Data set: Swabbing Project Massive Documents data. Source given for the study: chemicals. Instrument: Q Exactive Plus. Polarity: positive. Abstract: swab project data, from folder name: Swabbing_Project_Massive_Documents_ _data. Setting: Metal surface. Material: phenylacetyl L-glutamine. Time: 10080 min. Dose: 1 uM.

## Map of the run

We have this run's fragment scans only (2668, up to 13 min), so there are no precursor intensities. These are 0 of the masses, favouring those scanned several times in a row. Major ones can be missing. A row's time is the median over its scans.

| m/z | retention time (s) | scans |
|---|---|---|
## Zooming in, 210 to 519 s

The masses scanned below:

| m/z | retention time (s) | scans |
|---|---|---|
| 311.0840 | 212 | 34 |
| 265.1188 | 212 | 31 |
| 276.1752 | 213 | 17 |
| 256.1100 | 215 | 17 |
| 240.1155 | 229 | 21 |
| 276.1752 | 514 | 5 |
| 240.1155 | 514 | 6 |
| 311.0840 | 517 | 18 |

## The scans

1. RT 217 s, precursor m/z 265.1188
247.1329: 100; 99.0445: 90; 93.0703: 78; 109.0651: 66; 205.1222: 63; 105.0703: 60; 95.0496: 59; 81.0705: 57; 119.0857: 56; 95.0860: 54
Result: The ion is C13H17N2O4+. (p = 0.98). Class: Carboxylic acids and derivatives. A better scan would help confirm this.
Peak formulas, by exact mass:
  m/z 81.0705 C6H9+
  m/z 93.0703 C7H9+
  m/z 95.0496 C6H7O+
  m/z 95.0860 C7H11+
  m/z 99.0445 C5H7O2+
  m/z 105.0703 C8H9+
  m/z 109.0651 C7H9O+
  m/z 119.0857 C9H11+

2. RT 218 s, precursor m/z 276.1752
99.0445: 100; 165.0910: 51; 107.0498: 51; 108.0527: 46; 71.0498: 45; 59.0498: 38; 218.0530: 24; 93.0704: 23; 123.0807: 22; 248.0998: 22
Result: Ion formula probably C20H22N+. The call may need more than this one scan. Much of the strong signal is not assigned to this ion.

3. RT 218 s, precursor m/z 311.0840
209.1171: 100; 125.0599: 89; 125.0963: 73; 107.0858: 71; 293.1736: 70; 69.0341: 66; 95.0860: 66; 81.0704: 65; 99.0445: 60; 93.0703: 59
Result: Likely Sulfadimethoxine, COc1cc(NS(=O)(=O)c2ccc(N)cc2)nc(OC)n1 or a close isomer (C12H14N4O4S, [M+H]+). A better scan would help confirm this. (p = 0.75).
Candidates for C12H14N4O4S [M+H]+, with the chance of each:
  Sulfadimethoxine, COc1cc(NS(=O)(=O)c2ccc(N)cc2)nc(OC)n1: 0.31
  Sulfadoxine, COc1ncnc(NS(=O)(=O)c2ccc(N)cc2)c1OC: 0.06
  sulphamoprine, COc1cc(OC)nc(NS(=O)(=O)c2ccc(N)cc2)n1: 0.05
  other: 0.58
Peak formulas, by exact mass:
  m/z 69.0341 C4H5O+
  m/z 81.0704 C6H9+
  m/z 93.0703 C7H9+
  m/z 95.0860 C7H11+
  m/z 99.0445 C5H7O2+
  m/z 107.0858 C8H11+
  m/z 125.0599 C7H9O2+
  m/z 125.0963 C8H13O+
  m/z 209.1171 C10H15N3O2+•

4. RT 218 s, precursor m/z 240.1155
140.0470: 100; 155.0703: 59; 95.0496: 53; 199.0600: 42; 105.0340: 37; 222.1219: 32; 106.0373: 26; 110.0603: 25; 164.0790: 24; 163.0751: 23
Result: No confident formula. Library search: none.

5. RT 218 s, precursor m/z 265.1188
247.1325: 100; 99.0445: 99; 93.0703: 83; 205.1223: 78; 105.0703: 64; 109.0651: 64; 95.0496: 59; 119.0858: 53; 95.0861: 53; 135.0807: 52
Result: The ion is C13H17N2O4+. (p = 0.98). Class: Carboxylic acids and derivatives. A better scan would help confirm this.
Peak formulas, by exact mass:
  m/z 93.0703 C7H9+
  m/z 95.0496 C6H7O+
  m/z 95.0861 C7H11+
  m/z 99.0445 C5H7O2+
  m/z 105.0703 C8H9+
  m/z 109.0651 C7H9O+
  m/z 119.0858 C9H11+
  m/z 135.0807 C9H11O+

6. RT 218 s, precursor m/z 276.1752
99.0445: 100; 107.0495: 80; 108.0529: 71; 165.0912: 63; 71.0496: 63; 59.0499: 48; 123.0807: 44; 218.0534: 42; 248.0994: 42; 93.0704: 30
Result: Ion formula probably C20H22N+. The call may need more than this one scan. Much of the strong signal is not assigned to this ion.

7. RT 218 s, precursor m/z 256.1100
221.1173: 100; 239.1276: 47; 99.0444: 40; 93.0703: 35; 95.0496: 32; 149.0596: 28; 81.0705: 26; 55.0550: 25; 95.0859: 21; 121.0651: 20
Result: Ion formula probably C13H19ClNO2+. The call may need more than this one scan. (p = 0.54).
Candidates for C13H18ClNO2 [M+H]+, with the chance of each:
  Radafaxine, CC1NC(C)(C)COC1(O)c1cccc(Cl)c1: 0.12
  hydroxybupropion, CC(NC(C)(C)CO)C(=O)c1cccc(Cl)c1: 0.03
  other: 0.85
Peak formulas, by exact mass:
  m/z 55.0550 C4H7+
  m/z 81.0705 C6H9+
  m/z 93.0703 C7H9+
  m/z 95.0496 C6H7O+
  m/z 95.0859 C7H11+
  m/z 99.0444 C5H7O2+
  m/z 121.0651 C8H9O+
  m/z 149.0596 C9H9O2+

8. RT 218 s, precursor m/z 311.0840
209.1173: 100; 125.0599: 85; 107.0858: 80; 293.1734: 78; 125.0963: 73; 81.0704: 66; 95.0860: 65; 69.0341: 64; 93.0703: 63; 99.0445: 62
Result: Likely Sulfadimethoxine, COc1cc(NS(=O)(=O)c2ccc(N)cc2)nc(OC)n1 or a close isomer (C12H14N4O4S, [M+H]+). A better scan would help confirm this. (p = 0.72).
Candidates for C12H14N4O4S [M+H]+, with the chance of each:
  Sulfadimethoxine, COc1cc(NS(=O)(=O)c2ccc(N)cc2)nc(OC)n1: 0.31
  Sulfadoxine, COc1ncnc(NS(=O)(=O)c2ccc(N)cc2)c1OC: 0.06
  sulphamoprine, COc1cc(OC)nc(NS(=O)(=O)c2ccc(N)cc2)n1: 0.05
  other: 0.58
Peak formulas, by exact mass:
  m/z 69.0341 C4H5O+
  m/z 81.0704 C6H9+
  m/z 93.0703 C7H9+
  m/z 95.0860 C7H11+
  m/z 99.0445 C5H7O2+
  m/z 107.0858 C8H11+
  m/z 125.0599 C7H9O2+
  m/z 125.0963 C8H13O+
  m/z 209.1173 C10H15N3O2+•

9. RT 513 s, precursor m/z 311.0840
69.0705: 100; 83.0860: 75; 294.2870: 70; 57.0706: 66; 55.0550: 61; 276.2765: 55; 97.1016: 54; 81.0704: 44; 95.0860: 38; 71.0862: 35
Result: Small ions: 97.1016 C7H13+, 95.0860 C7H11+, 83.0860 C6H11+, 81.0704 C6H9+, 71.0862 C5H11+, 69.0705 C5H9+, 57.0706 C4H9+, 55.0550 C4H7+. No confident formula. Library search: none.

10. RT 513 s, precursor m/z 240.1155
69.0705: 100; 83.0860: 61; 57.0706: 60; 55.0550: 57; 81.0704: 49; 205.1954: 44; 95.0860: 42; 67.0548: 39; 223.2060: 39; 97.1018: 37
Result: Ion formula probably C13H19ClNO+. (p = 0.53).
Peak formulas, by exact mass:
  m/z 55.0550 C4H7+
  m/z 57.0706 C4H9+
  m/z 67.0548 C5H7+
  m/z 69.0705 C5H9+
  m/z 81.0704 C6H9+
  m/z 83.0860 C6H11+
  m/z 95.0860 C7H11+
  m/z 97.1018 C7H13+

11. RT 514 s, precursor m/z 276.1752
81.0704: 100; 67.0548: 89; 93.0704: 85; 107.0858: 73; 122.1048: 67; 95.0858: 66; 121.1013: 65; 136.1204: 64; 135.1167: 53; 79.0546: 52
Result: The ion is C20H22N+. A better scan would help confirm this. (p = 0.95).
Peak formulas, by exact mass:
  m/z 67.0548 C5H7+
  m/z 79.0546 C6H7+
  m/z 81.0704 C6H9+
  m/z 93.0704 C7H9+
  m/z 95.0858 C7H11+
  m/z 107.0858 C8H11+
  m/z 135.1167 C10H15+

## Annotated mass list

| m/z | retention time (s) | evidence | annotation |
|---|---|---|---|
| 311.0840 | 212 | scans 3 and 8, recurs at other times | likely Sulfadimethoxine or an isomer, C12H14N4O4S [M+H]+, often an added standard (perhaps background, or a peak's tail) |
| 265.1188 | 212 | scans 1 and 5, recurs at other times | probably C13H17N2O4+ (perhaps background, or a peak's tail) |
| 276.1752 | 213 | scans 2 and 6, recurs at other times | tentatively C20H22N+ (the spectrum may be mixed) (perhaps background, or a peak's tail) |
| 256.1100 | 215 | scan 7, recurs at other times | tentatively C13H19ClNO2+ (perhaps background, or a peak's tail) |
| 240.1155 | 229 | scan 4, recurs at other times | no label (perhaps background, or a peak's tail) |
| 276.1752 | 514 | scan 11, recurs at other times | probably C20H22N+ (perhaps background, or a peak's tail) |
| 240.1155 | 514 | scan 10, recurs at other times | tentatively C13H19ClNO+ (perhaps background, or a peak's tail) |
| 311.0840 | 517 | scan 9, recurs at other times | no label (perhaps background, or a peak's tail) |